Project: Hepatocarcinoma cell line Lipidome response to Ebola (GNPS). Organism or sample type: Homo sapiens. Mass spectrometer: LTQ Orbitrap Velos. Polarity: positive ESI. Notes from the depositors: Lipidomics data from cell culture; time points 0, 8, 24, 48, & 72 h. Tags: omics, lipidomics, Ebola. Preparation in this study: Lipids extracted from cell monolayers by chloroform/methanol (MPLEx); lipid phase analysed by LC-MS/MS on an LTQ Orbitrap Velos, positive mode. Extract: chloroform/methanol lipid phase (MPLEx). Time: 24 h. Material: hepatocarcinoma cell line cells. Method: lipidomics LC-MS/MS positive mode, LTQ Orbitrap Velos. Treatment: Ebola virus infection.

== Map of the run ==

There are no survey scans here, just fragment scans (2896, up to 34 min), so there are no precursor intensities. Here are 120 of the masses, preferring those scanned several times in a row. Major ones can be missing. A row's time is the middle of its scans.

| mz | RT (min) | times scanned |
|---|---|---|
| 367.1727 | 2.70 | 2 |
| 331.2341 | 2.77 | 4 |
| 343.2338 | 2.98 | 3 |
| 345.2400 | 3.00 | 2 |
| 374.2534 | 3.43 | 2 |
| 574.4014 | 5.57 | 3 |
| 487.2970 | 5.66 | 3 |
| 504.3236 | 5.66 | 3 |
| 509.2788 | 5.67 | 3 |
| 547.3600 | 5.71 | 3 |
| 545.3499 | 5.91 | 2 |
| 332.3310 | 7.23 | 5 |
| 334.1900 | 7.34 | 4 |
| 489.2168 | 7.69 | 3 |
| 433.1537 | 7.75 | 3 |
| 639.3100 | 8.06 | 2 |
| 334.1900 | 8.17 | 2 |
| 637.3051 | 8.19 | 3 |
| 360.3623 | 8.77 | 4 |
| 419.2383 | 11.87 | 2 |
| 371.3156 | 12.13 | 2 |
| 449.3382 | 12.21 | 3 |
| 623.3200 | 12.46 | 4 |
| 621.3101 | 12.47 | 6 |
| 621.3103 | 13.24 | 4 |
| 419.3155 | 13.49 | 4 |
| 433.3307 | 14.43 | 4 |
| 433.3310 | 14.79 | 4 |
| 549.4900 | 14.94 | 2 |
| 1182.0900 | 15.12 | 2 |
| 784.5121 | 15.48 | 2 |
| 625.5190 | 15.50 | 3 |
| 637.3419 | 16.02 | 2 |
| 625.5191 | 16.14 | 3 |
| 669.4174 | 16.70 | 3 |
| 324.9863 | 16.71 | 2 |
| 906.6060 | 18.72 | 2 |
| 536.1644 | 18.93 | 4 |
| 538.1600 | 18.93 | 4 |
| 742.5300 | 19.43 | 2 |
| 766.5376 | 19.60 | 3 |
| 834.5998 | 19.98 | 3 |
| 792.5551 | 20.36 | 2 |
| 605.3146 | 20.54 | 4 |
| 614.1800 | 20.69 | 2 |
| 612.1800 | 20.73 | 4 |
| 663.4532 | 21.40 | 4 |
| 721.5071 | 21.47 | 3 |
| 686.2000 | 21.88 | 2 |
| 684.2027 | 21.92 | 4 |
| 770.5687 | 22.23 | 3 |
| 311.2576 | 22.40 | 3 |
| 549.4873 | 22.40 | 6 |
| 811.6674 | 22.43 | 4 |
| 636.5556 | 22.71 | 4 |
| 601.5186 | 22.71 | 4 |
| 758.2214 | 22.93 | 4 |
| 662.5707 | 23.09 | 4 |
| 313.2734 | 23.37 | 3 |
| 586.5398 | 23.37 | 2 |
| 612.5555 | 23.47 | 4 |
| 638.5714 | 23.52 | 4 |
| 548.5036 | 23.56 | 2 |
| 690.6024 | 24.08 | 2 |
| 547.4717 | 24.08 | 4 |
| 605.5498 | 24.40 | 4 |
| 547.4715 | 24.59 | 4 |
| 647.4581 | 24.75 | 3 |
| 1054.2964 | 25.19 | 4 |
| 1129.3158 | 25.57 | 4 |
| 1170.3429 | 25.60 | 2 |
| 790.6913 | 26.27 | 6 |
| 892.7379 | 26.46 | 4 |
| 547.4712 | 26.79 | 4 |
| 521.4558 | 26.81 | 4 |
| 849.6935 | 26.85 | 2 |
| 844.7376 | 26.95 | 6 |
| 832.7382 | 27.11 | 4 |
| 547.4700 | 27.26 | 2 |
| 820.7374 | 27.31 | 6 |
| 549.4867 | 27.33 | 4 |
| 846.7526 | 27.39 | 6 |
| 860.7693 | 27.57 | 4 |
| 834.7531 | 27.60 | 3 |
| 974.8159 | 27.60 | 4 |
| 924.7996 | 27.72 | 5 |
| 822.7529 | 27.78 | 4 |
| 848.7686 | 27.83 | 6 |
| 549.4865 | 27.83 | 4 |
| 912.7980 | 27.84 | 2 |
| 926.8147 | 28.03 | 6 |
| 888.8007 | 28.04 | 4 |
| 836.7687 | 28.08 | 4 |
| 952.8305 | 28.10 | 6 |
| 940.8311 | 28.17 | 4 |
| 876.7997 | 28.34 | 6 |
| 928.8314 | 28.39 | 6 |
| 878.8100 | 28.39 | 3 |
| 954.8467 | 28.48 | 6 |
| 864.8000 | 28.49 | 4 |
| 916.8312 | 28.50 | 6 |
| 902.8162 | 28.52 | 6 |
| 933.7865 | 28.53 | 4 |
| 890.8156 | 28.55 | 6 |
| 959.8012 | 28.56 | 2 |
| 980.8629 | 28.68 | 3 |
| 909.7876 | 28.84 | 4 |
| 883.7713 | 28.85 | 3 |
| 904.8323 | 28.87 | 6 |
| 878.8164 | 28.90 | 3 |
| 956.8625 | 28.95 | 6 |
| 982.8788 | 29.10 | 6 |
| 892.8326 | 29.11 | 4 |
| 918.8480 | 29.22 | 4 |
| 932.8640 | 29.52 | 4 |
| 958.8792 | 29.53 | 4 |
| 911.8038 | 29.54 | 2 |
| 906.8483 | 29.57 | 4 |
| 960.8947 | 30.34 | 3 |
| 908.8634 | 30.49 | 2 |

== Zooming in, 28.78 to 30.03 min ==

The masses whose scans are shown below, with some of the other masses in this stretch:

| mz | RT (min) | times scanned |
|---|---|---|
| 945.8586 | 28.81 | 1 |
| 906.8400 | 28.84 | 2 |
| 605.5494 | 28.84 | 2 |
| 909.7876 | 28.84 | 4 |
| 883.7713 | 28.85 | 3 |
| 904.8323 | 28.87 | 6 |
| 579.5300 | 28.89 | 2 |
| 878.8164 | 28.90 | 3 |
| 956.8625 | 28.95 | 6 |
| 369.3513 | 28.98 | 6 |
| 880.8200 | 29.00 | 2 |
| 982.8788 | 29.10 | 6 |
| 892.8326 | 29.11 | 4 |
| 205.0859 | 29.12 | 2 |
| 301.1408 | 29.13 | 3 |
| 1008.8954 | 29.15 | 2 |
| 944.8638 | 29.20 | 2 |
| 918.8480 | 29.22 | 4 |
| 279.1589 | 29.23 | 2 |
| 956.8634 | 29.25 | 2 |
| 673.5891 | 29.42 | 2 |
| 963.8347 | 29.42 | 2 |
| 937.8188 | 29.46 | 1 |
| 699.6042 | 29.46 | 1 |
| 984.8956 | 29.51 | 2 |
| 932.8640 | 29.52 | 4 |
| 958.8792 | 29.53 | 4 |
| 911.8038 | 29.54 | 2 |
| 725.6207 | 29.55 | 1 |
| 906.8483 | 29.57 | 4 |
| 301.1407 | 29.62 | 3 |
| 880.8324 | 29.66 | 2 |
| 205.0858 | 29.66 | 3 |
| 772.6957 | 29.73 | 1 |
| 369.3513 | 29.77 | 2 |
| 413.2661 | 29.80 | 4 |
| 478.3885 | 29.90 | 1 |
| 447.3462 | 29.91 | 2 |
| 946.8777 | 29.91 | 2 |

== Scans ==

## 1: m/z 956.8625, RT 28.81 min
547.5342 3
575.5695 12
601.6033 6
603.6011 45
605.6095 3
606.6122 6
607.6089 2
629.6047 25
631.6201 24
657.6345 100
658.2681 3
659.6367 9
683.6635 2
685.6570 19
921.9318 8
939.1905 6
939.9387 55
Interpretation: Tentative composition C61H114NO6+.

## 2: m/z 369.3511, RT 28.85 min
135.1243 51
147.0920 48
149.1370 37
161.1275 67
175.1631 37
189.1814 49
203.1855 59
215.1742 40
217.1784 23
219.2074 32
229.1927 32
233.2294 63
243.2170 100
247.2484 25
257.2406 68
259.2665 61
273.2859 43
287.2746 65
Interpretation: Tentative composition C27H45+. A better scan would help confirm this. Much of the strong signal is not assigned to this ion.

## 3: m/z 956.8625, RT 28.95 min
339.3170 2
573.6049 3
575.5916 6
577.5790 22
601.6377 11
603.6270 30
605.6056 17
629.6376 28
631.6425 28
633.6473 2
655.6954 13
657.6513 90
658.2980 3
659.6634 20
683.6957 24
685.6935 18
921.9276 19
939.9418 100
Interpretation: Tentative composition C61H114NO6+. A better scan would help confirm this.

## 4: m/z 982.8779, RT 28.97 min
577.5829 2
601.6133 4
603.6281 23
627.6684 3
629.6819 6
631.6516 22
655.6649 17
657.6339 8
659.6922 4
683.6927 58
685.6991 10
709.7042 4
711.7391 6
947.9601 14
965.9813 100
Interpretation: Tentative composition C63H116NO6+. A better scan would help confirm this.

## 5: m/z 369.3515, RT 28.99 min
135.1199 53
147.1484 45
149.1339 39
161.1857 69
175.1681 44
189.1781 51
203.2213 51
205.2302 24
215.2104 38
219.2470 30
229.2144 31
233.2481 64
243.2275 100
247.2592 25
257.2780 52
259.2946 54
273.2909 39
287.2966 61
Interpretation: The ion is C27H45+. A better scan would help confirm this. Much of the strong signal is not assigned to this ion.

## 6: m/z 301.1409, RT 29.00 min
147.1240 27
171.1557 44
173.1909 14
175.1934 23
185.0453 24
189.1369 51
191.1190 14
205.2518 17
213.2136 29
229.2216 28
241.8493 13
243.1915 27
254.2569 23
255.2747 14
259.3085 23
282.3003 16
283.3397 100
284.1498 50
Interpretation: The ion is C16H22NaO4+. This ion alone may not settle the call. Much of the strong signal is not assigned to this ion.

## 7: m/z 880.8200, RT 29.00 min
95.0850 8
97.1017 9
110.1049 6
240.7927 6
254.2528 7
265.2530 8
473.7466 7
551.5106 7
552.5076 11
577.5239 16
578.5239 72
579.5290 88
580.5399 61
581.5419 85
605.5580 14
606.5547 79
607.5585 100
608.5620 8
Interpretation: Tentative composition C55H108NO6+. The selected precursor is its M+2 isotope peak.

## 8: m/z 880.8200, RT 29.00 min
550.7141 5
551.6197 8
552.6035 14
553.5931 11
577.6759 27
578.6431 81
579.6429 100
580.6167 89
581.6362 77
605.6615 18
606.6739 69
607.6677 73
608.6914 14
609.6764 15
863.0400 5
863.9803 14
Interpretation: Tentative composition C55H108NO6+. The selected precursor is its M+2 isotope peak.

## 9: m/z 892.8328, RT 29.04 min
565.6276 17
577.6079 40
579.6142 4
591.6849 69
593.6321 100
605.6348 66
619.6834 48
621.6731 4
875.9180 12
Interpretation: Tentative composition C56H110NO6+. A better scan would help confirm this.

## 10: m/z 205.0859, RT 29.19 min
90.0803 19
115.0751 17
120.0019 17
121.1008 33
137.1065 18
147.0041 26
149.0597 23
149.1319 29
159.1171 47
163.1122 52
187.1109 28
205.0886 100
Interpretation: Tentative composition C12H13O3+. A better scan would help confirm this.

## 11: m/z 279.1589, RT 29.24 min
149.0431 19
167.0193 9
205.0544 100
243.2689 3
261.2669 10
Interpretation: The ion is C16H23O4+. A better scan would help confirm this. Much of the strong signal is not assigned to this ion.

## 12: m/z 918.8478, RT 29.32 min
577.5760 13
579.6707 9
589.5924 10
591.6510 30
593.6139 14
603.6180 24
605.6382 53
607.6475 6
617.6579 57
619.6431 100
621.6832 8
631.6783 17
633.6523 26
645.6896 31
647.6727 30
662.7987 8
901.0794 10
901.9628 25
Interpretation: Tentative composition C58H112NO6+.

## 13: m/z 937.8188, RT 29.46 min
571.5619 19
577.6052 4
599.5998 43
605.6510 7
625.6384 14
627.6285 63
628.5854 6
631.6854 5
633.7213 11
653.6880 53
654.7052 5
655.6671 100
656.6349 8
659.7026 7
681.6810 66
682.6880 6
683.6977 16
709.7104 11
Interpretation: The ion is C59H110NaO6+. A better scan would help confirm this.

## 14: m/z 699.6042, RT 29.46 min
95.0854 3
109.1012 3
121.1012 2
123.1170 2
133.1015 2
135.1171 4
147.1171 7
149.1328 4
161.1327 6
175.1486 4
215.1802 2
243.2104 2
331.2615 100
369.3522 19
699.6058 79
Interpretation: Probably CE 20:2, C47H80O2, as [M+Na]+.
Assigned peaks:
- 147.1171: C11H15+
- 161.1327: C12H17+
- 331.2615: C20H36NaO2+
- 369.3522: C27H45+
- 699.6058: C47H80NaO2+ (precursor)

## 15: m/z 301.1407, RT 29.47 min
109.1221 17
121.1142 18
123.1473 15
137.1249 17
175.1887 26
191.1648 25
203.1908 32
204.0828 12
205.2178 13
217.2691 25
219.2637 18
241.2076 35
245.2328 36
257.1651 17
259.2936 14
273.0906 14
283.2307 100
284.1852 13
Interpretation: Tentative composition C16H22NaO4+. A better scan would help confirm this. Much of the strong signal is not assigned to this ion.

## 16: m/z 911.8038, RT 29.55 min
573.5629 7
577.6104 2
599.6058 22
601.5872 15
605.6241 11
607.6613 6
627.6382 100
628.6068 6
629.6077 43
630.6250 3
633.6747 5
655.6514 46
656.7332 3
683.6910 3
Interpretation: The ion is C57H108NaO6+. A better scan would help confirm this.

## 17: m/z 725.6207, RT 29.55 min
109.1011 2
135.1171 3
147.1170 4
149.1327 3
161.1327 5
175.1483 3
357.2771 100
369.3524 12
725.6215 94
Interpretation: A weak lead: CE 22:3, C49H82O2, [M+Na]+.
Assigned peaks:
- 161.1327: C12H17+
- 357.2771: C22H38NaO2+
- 369.3524: C27H45+
- 725.6215: C49H82NaO2+ (precursor)

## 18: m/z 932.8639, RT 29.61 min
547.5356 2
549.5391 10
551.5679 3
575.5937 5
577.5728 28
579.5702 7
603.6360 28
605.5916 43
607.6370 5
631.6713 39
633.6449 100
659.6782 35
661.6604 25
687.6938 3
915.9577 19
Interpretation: Tentative composition C59H114NO6+.

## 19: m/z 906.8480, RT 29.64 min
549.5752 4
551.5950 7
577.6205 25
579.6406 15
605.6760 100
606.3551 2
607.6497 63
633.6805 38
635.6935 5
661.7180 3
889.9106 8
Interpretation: The ion is C57H112NO6+. A better scan would help confirm this.

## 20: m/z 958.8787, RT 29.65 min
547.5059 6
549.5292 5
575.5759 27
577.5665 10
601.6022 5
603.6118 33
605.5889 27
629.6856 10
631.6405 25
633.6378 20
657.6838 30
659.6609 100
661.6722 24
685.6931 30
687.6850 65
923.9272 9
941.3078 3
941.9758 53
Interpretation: The ion is C61H116NO6+. A better scan would help confirm this.

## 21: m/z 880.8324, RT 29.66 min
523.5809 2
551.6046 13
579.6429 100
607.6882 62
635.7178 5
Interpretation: Tentative composition C55H110NO6+.
Assigned peaks:
- 579.6429: C40H83O+

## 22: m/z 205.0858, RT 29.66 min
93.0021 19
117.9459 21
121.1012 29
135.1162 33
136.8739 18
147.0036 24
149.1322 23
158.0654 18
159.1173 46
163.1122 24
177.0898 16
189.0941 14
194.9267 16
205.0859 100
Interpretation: Tentative composition C12H13O3+. A better scan would help confirm this.

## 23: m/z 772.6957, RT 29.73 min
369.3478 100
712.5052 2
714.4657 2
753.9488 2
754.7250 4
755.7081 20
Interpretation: Tentative composition C53H90NO2+. Much of the strong signal is not assigned to this ion.

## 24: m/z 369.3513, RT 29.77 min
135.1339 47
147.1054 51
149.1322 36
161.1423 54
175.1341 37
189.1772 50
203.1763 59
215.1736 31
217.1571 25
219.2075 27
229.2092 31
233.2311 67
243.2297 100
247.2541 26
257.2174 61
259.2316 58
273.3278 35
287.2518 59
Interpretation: Tentative composition C27H45+. A better scan would help confirm this. Much of the strong signal is not assigned to this ion.

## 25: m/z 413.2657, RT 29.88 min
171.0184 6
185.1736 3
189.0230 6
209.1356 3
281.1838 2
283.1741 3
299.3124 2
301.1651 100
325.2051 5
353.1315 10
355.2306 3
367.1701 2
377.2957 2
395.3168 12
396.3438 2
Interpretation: Tentative composition C24H38NaO4+. A better scan would help confirm this. Much of the strong signal is not assigned to this ion.

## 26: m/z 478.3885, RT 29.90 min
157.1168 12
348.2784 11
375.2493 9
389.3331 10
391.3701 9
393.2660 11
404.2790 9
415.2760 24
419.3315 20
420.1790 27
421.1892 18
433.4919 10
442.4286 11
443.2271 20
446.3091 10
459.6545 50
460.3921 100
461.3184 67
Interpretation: Tentative composition C29H52NO4+. Much of the strong signal is not assigned to this ion.

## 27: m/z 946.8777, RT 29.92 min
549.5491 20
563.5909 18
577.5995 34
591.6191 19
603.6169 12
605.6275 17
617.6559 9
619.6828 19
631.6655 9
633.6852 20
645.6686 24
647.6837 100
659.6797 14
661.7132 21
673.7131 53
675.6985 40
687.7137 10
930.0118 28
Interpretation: Tentative composition C60H116NO6+.

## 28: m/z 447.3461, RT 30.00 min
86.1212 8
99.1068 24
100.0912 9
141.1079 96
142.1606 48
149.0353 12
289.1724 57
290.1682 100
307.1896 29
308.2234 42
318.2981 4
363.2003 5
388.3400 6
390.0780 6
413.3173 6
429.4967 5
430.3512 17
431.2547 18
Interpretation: Tentative composition C28H47O4+. Much of the strong signal is not assigned to this ion.

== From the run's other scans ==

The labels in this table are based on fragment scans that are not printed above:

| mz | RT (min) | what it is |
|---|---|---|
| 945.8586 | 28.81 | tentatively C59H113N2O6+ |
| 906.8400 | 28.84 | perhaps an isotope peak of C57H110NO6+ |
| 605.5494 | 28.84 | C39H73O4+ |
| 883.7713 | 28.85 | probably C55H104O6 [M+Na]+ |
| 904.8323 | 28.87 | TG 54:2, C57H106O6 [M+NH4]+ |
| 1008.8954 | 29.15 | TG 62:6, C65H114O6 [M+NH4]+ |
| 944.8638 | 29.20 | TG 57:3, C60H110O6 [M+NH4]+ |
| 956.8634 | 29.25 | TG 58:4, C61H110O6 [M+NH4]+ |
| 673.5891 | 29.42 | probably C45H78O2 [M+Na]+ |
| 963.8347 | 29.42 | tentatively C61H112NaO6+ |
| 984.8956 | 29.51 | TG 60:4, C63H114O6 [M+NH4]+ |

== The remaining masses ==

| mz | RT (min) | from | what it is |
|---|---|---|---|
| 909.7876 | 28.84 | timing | probably [M+Na]+ of the molecule that gives 904.8323 (TG 54:2) |
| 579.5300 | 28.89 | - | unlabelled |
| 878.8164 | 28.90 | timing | probably [M+NH4]+ of the molecule that gives 883.7713 (C55H104O6) |
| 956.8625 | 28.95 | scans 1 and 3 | tentatively C61H114NO6+ |
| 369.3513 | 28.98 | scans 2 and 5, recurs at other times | tentatively C27H45+ (the spectrum may be mixed) (perhaps background, or a peak's tail) |
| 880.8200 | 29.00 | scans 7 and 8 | perhaps an isotope peak of C55H108NO6+ |
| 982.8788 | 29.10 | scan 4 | tentatively C63H116NO6+ |
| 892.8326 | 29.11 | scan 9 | tentatively C56H110NO6+ |
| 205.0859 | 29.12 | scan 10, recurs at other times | tentatively C12H13O3+ (perhaps background, or a peak's tail) |
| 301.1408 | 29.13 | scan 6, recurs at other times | probably C16H22NaO4+ (the spectrum may be mixed) (perhaps background, or a peak's tail) |
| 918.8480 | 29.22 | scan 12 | tentatively C58H112NO6+ |
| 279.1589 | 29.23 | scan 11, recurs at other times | probably C16H23O4+ (the spectrum may be mixed) (perhaps background, or a peak's tail) |
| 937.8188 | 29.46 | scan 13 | probably C59H110NaO6+ |
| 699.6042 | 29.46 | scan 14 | likely CE 20:2, C47H80O2 [M+Na]+ |
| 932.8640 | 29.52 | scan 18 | tentatively C59H114NO6+ |
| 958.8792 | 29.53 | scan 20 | probably C61H116NO6+ |
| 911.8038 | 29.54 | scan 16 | probably C57H108NaO6+ |
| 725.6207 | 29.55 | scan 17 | tentatively CE 22:3, C49H82O2 [M+Na]+ |
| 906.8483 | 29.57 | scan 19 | probably C57H112NO6+ |
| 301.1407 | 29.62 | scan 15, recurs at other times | tentatively C16H22NaO4+ (the spectrum may be mixed) (perhaps background, or a peak's tail) |
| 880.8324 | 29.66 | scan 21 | tentatively C55H110NO6+ |
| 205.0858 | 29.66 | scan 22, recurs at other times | tentatively C12H13O3+ (perhaps background, or a peak's tail) |
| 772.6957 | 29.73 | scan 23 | tentatively C53H90NO2+ (the spectrum may be mixed) |
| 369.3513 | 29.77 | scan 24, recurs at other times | tentatively C27H45+ (the spectrum may be mixed) (perhaps background, or a peak's tail) |
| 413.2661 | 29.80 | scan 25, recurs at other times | tentatively C24H38NaO4+ (the spectrum may be mixed) (perhaps background, or a peak's tail) |
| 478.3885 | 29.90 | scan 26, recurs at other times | tentatively C29H52NO4+ (the spectrum may be mixed) (perhaps background, or a peak's tail) |
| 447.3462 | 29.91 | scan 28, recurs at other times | tentatively C28H47O4+ (the spectrum may be mixed) (perhaps background, or a peak's tail) |
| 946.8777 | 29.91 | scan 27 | tentatively C60H116NO6+ |

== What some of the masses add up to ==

- At 28.85 min, 2 masses probably come from one molecule, C55H104O6: 883.7713 [M+Na]+ and 878.8164 [M+NH4]+.
- At 28.87 min, 2 masses probably come from one molecule, TG 54:2 (C57H106O6): 904.8323 [M+NH4]+ and 909.7876 [M+Na]+.